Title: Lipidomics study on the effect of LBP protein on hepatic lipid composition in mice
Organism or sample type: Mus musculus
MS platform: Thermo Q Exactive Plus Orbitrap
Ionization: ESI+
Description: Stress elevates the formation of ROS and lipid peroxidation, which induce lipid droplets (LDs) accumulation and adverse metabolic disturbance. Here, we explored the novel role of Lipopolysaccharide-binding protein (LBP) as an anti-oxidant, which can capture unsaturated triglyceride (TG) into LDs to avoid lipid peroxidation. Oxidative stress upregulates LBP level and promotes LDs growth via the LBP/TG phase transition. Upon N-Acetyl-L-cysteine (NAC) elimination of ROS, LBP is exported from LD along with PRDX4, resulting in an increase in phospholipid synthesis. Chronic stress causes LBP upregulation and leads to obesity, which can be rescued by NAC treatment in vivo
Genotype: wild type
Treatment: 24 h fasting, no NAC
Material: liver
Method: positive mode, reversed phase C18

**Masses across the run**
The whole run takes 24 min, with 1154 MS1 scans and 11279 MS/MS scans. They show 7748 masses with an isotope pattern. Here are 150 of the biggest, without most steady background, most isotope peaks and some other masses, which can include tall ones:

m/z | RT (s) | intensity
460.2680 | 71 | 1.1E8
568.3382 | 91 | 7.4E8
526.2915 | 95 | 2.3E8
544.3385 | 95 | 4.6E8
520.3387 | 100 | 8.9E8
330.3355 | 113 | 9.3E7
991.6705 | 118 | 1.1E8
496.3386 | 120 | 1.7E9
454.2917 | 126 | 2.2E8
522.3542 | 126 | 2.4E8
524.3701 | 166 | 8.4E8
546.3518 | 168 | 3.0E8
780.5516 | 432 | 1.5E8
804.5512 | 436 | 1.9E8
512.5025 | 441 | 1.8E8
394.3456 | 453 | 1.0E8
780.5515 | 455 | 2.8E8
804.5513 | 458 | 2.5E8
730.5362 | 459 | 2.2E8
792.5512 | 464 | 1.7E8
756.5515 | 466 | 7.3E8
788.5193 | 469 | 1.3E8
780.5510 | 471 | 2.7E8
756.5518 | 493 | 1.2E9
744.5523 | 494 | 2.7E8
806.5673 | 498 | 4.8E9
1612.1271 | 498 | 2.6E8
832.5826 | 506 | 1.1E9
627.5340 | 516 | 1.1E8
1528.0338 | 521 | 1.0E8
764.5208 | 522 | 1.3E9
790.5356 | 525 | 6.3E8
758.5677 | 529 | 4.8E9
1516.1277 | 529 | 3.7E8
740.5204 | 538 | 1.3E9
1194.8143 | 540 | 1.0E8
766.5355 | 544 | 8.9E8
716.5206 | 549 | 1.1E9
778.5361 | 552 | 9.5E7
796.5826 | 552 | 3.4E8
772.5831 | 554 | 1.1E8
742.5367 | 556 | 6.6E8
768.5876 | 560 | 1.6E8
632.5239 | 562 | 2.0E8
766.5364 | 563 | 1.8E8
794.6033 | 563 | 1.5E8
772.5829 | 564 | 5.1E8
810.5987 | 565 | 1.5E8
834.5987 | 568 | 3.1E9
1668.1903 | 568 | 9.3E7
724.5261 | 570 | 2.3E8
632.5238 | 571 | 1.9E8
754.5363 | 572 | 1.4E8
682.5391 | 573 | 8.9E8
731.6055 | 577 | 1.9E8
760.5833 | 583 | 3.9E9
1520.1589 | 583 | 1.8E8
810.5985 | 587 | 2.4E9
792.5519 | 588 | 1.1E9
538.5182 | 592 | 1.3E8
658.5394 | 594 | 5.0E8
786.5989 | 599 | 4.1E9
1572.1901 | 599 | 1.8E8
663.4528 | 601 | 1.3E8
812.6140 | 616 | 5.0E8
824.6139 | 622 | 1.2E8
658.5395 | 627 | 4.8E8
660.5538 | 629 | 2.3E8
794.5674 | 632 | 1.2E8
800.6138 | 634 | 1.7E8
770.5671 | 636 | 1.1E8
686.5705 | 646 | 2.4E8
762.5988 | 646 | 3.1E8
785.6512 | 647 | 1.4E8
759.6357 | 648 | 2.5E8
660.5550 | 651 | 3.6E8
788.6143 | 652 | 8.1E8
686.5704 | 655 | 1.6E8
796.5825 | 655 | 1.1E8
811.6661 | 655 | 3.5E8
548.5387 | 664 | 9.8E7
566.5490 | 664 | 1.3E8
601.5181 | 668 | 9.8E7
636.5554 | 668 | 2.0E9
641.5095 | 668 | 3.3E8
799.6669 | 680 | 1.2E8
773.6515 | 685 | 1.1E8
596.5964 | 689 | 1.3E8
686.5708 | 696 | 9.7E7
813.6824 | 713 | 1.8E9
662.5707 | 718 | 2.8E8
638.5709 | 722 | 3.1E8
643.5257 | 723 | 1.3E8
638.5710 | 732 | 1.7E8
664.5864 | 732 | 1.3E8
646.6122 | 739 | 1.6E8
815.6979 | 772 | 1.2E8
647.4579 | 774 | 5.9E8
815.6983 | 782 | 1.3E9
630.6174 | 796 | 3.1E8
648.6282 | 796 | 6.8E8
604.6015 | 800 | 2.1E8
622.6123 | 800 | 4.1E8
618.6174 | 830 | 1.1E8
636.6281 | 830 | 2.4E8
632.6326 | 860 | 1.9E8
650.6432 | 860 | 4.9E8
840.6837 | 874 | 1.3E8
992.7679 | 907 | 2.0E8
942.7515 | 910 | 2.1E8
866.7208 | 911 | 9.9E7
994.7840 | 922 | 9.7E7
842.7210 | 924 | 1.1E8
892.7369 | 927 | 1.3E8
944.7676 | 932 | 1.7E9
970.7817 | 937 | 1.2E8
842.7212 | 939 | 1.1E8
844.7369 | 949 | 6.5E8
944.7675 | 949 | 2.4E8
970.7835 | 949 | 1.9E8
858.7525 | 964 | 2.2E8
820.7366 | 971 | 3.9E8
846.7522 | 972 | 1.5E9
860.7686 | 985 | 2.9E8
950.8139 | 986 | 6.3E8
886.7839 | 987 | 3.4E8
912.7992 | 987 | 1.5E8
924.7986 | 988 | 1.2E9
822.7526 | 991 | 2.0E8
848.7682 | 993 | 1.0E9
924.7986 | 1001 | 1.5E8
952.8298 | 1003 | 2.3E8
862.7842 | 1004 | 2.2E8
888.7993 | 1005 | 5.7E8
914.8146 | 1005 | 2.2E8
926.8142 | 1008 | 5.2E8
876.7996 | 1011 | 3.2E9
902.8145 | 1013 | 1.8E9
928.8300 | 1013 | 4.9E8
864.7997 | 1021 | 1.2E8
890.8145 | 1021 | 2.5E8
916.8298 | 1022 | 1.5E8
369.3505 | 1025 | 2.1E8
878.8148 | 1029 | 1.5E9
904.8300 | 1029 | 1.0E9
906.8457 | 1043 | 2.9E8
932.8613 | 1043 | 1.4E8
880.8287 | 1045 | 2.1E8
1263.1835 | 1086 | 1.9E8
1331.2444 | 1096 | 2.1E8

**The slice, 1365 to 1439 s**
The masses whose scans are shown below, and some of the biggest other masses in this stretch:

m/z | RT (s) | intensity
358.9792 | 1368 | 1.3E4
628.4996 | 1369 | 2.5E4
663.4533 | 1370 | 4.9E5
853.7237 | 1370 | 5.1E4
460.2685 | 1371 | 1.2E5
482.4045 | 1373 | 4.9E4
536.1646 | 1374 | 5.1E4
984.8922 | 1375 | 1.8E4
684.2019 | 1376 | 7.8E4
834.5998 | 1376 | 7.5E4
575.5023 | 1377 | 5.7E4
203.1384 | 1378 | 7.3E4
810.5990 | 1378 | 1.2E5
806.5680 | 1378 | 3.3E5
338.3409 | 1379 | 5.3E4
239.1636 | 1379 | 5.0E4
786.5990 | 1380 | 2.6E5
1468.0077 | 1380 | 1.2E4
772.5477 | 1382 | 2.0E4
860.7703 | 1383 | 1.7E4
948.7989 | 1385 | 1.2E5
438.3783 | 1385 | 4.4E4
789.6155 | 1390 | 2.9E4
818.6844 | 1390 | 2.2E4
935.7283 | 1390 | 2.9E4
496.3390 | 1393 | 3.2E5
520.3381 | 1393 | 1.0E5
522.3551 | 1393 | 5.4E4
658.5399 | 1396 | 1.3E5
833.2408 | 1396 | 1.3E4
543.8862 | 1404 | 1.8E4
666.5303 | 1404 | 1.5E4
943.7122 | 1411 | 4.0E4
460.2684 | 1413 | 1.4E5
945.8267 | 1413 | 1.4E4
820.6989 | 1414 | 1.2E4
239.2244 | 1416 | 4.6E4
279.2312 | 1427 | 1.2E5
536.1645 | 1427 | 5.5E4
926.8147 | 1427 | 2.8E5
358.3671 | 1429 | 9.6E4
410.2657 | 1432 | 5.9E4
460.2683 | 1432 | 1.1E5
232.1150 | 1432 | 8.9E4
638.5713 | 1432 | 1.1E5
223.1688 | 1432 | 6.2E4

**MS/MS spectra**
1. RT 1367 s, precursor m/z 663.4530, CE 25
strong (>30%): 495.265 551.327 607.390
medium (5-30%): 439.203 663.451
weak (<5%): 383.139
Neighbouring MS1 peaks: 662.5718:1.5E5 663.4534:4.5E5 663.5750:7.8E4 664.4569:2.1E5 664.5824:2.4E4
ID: Fragments: 607.390 C38H56O4P+, 551.327 C34H48O4P+, 495.265 C30H40O4P+, 439.203 C26H32O4P+. Neutral formula C42H63O4P ([M+H]+); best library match Tris(2,4-di-tert-butylphenyl)phosphate, SMILES CC(C)(C)c1ccc(OP(=O)(Oc2ccc(C(C)(C)C)cc2C(C)(C)C)Oc2ccc(C(C)(C)C)cc2C(C)(C)C)c(C(C)(C)C)c1. Class: Organic phosphoric acids and derivatives.

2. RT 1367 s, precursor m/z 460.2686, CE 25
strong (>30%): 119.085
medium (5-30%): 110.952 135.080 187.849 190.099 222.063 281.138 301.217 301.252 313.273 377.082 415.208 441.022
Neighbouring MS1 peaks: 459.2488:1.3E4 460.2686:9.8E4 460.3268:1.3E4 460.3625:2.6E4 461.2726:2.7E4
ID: Assigned ions: 301.217 C20H29O2+, 135.080 C9H11O+, 119.085 C9H11+. Tentative composition C26H38NO6+.

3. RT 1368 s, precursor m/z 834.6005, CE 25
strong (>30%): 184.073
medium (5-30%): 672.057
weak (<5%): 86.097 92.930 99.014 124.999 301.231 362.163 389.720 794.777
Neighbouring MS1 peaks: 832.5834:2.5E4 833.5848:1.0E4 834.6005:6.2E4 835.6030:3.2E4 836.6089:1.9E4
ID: [M+H]+ of PC 40:6, C48H84NO8P (rule-based lipid annotation). Only the total of carbons and double bonds is known.

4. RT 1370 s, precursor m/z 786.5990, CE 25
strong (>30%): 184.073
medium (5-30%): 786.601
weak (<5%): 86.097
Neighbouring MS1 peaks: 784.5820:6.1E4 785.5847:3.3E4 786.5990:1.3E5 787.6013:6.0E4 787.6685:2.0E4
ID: Peaks explained: 184.073 C5H15NO4P+, 86.097 C5H12N+. Fragments are those of a phosphatidylcholine. Mass fits PC 36:2, C44H84NO8P, as [M+H]+.

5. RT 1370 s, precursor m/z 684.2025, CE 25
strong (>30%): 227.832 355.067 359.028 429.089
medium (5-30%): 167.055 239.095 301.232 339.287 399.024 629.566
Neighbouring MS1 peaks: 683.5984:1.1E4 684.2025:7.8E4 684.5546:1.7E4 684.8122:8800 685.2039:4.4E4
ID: Reads as siloxane background ion.

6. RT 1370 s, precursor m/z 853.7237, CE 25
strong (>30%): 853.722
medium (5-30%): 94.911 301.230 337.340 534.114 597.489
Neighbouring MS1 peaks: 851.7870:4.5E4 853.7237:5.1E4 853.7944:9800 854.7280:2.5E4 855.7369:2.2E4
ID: Tentative composition C53H98NaO6+. This scan alone may not settle the call.

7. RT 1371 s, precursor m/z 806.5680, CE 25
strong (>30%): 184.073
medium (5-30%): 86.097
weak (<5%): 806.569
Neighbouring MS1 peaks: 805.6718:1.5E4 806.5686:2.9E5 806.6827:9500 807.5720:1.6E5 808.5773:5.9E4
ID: Assigned ions: 184.073 C5H15NO4P+, 86.097 C5H12N+. Lipid PC 38:6 (C46H80NO8P, [M+H]+); chains and positions are not fixed.

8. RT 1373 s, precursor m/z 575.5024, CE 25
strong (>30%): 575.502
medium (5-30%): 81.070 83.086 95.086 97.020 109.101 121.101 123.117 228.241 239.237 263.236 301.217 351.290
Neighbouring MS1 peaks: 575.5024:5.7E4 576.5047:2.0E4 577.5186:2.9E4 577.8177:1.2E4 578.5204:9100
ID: Peaks explained: 95.086 C7H11+, 83.086 C6H11+, 81.070 C6H9+. Tentative composition C37H67O4+.

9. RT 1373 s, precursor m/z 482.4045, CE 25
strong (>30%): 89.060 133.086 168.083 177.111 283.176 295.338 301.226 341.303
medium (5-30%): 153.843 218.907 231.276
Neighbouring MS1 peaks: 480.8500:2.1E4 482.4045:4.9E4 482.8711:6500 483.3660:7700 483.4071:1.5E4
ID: Tentative composition C25H56NO7+. This scan alone may not settle the call.
Structure candidates for C25H52O7 [M+NH4]+, most likely first:
  CCCCCCCCCCCCCOCCOCCOCCOCCOCCOCCO: 0.27
  something else: 0.73

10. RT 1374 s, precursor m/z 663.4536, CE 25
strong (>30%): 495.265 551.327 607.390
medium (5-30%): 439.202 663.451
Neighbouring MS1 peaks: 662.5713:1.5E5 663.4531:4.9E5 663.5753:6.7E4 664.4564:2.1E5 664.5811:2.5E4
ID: Assigned ions: 551.327 C34H48O4P+, 495.265 C30H40O4P+. Neutral formula C42H63O4P ([M+H]+); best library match Tris(2,4-di-tert-butylphenyl)phosphate, SMILES CC(C)(C)c1ccc(OP(=O)(Oc2ccc(C(C)(C)C)cc2C(C)(C)C)Oc2ccc(C(C)(C)C)cc2C(C)(C)C)c(C(C)(C)C)c1.

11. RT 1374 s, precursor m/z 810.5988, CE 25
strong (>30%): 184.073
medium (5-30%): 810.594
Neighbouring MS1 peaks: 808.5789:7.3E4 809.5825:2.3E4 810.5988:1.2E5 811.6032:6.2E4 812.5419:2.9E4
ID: phosphatidylcholine; PC 38:4; C46H84NO8P; [M+H]+.

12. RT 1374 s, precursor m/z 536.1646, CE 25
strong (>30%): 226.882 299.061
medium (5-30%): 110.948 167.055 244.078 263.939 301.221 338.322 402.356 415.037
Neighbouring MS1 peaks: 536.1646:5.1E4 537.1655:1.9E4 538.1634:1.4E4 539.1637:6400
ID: Reads as siloxane background ion.

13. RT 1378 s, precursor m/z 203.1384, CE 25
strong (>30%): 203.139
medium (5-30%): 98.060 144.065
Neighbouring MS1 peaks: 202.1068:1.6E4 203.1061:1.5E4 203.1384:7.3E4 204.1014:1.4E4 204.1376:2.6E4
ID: Mass differences fit C3H9N to 144.065. Peaks explained: 144.065 C6H10NO3+, 98.060 C5H8NO+. Likely formula C9H18N2O3 ([M+H]+, ion C9H19N2O3+).

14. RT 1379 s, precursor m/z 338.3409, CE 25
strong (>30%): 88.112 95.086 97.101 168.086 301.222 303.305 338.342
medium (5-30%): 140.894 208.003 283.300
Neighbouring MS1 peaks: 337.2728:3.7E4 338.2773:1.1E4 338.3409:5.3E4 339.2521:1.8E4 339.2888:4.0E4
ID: Mass differences fit H2O + NH3 to 303.305. Fragments: 303.305 C22H39+, 95.086 C7H11+. Tentative composition C22H44NO+.

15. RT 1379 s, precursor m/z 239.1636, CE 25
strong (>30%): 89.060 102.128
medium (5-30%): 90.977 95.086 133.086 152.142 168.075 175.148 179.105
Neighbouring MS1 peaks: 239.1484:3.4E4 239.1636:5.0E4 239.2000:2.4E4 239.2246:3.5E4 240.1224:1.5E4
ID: Tentative composition C14H23O3+. The call may need more than this one scan. Much of the strong signal is not assigned to this ion. The spectrum may be mixed.

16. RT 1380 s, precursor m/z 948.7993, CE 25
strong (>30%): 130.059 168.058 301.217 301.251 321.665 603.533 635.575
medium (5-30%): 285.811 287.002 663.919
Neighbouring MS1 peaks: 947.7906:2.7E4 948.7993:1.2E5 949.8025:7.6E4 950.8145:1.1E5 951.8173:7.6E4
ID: Fragment formulas: 635.575 C44H75O2+, 603.533 C39H71O4+, 301.217 C20H29O2+. Likely formula C61H102O6 ([M+NH4]+, ion C61H106NO6+). Likely class: Glycerolipids.

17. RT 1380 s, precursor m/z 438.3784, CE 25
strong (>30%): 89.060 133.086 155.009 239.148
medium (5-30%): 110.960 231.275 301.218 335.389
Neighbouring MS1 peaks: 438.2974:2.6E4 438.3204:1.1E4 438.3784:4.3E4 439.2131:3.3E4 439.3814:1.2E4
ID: Likely formula C23H48O6 ([M+NH4]+, ion C23H52NO6+). Likely class: Organooxygen compounds. This scan alone may not settle the call.
Structure candidates for C23H48O6 [M+NH4]+, most likely first:
  2-[2-[2-[2-(2-tridecoxyethoxy)ethoxy]ethoxy]ethoxy]ethanol, CCCCCCCCCCCCCOCCOCCOCCOCCOCCO: 0.12
  CCCCCCCCCCCC(C)OCCOCCOCCOCCOCCO (in silico): 0.04
  something else: 0.84

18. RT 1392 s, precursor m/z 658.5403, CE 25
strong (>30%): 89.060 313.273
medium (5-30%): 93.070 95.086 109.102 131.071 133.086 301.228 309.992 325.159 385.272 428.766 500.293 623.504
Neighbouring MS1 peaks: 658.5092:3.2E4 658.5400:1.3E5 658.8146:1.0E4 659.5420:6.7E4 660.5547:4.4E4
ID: Fragments: 623.504 C41H67O4+, 313.273 C19H37O3+, 95.086 C7H11+. The fragments point to diacylglycerol: DG 16:0_22:6, C41H68O5, [M+NH4]+.

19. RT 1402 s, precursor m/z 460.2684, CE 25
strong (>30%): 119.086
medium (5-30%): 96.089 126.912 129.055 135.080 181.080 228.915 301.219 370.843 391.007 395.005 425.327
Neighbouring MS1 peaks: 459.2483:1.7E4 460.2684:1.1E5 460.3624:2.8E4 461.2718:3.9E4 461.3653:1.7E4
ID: Tentative composition C26H38NO6+. This scan alone may not settle the call.

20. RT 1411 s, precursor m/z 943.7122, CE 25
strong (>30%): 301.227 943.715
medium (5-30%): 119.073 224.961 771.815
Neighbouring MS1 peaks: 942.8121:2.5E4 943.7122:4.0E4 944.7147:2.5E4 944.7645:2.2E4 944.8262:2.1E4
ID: Tentative composition C59H100KO6+. This ion alone may not settle the call.

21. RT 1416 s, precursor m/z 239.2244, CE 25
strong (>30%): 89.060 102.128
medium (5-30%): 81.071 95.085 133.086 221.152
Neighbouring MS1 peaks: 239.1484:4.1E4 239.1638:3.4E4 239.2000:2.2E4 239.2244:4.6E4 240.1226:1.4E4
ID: By mass alone: 102.128 C6H16N+. No confident formula. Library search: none. The spectrum may be mixed.

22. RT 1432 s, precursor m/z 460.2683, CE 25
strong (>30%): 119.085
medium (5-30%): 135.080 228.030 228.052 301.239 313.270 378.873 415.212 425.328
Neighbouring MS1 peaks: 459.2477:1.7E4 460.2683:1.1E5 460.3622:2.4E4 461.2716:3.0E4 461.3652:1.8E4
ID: Tentative composition C26H38NO6+. This scan alone may not settle the call.

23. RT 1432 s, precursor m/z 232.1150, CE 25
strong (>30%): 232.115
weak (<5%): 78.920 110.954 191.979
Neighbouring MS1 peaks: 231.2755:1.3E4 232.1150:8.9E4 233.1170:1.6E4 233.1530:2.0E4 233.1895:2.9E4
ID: Tentative composition C8H19NNaO5+. This ion alone may not settle the call.

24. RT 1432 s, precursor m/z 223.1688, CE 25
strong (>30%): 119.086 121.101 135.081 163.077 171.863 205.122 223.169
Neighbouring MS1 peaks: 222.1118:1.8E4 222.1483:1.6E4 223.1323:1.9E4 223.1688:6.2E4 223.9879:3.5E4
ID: Fragment formulas: 135.081 C9H11O+, 121.101 C9H13+, 119.086 C9H11+. Tentative composition C14H23O2+.
Structure candidates for C14H22O2 [M+H]+, most likely first:
  COC(=O)C1CC2(C(C)C)C=CC1(C)CC2: 0.11
  COCC1(C(=O)C(C)C)C(C)=CCC=C1C: 0.05
  COC(=O)C1CC2(C)C=CC1(C(C)C)CC2: 0.05
  something else: 0.79

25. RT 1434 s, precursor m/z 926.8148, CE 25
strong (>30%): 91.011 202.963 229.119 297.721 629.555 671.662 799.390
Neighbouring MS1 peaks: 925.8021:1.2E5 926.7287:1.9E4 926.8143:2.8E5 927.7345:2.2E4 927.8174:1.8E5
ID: Tentative composition C59H108NO6+.

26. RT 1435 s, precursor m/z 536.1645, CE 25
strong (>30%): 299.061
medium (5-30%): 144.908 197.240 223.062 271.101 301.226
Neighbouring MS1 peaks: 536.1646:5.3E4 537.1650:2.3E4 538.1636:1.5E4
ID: Reads as siloxane background ion. This scan alone may not settle the call.

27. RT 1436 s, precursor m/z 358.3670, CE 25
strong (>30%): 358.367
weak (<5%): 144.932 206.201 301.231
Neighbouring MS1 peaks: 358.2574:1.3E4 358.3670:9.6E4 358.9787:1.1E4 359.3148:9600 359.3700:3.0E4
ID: Tentative composition C22H48NO2+.

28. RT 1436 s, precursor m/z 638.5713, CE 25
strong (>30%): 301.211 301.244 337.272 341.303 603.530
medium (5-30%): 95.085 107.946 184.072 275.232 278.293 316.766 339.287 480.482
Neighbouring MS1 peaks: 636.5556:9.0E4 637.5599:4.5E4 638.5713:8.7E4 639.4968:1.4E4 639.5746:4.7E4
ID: Composition C39H76NO5+; not identified further. This scan alone may not settle the call.

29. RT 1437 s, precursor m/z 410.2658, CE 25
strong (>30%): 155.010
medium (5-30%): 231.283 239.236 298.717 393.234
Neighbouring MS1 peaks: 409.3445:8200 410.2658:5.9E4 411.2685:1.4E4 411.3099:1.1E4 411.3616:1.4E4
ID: Likely CPA(16:0/0:0), CCCCCCCCCCCCCCCC(=O)OCC1COP(=O)(O)O1 or a close isomer (C19H37O6P, [M+NH4]+).

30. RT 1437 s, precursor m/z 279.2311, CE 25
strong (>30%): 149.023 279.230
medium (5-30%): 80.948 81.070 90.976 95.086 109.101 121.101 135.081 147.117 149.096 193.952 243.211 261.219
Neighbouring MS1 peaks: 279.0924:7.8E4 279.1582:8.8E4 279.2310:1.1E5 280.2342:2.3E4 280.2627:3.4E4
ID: Fragment formulas: 135.081 C9H11O+, 121.101 C9H13+, 95.086 C7H11+, 81.070 C6H9+. Composition C18H31O2+; not identified further. The spectrum may be mixed.

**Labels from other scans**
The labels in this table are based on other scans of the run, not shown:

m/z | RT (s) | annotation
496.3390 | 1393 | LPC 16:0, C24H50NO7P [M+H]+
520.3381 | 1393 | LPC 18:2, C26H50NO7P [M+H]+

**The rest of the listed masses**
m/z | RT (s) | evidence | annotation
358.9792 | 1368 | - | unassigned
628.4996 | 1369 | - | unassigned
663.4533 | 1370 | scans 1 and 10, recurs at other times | putatively Tris(2,4-di-tert-butylphenyl)phosphate, C42H63O4P [M+H]+, usually a lab contaminant (perhaps background, or a peak's tail)
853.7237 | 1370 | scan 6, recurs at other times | tentatively C53H98NaO6+ (perhaps background, or a peak's tail)
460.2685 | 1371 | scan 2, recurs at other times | tentatively C26H38NO6+ (perhaps background, or a peak's tail)
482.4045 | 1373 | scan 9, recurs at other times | tentatively C25H56NO7+ (perhaps background, or a peak's tail)
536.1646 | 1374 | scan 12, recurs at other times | probably a siloxane background ion (perhaps background, or a peak's tail)
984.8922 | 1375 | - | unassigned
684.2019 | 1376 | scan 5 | probably a siloxane background ion
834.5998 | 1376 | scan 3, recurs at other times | PC 40:6, C48H84NO8P [M+H]+ (perhaps background, or a peak's tail)
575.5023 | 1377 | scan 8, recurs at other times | tentatively C37H67O4+ (perhaps background, or a peak's tail)
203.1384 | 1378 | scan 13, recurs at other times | probably C9H18N2O3 [M+H]+ (perhaps background, or a peak's tail)
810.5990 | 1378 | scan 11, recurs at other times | PC 38:4, C46H84NO8P [M+H]+ (perhaps background, or a peak's tail)
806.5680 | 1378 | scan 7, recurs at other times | PC 38:6, C46H80NO8P [M+H]+ (perhaps background, or a peak's tail)
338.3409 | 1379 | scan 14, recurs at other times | tentatively C22H44NO+ (perhaps background, or a peak's tail)
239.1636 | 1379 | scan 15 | tentatively C14H23O3+ (the spectrum may be mixed)
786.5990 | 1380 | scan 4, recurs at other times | PC 36:2, C44H84NO8P [M+H]+ (perhaps background, or a peak's tail)
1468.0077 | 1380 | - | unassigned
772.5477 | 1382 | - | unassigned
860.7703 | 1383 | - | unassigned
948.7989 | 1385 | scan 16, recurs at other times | probably C61H102O6 [M+NH4]+ (perhaps background, or a peak's tail)
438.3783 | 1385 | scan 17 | probably C23H48O6 [M+NH4]+
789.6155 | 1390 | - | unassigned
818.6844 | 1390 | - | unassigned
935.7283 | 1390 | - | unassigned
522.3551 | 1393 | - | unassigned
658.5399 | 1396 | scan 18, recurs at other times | DG 16:0_22:6, C41H68O5 [M+NH4]+ (perhaps background, or a peak's tail)
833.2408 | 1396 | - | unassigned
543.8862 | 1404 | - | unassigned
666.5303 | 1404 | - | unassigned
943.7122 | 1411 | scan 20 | tentatively C59H100KO6+
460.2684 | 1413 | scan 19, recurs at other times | tentatively C26H38NO6+ (perhaps background, or a peak's tail)
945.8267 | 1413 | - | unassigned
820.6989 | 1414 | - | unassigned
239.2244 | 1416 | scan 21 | unassigned
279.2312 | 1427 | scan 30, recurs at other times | probably C18H31O2+ (the spectrum may be mixed) (perhaps background, or a peak's tail)
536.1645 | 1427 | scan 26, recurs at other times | probably a siloxane background ion (perhaps background, or a peak's tail)
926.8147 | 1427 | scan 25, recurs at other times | tentatively C59H108NO6+ (perhaps background, or a peak's tail)
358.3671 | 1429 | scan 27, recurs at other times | tentatively C22H48NO2+ (perhaps background, or a peak's tail)
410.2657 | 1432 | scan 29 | likely CPA(16:0/0:0) or an isomer, C19H37O6P [M+NH4]+
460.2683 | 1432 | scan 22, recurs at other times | tentatively C26H38NO6+ (perhaps background, or a peak's tail)
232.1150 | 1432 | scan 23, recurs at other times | tentatively C8H19NNaO5+ (perhaps background, or a peak's tail)
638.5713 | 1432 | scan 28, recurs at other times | probably C39H76NO5+ (perhaps background, or a peak's tail)
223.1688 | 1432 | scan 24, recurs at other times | tentatively C14H23O2+ (perhaps background, or a peak's tail)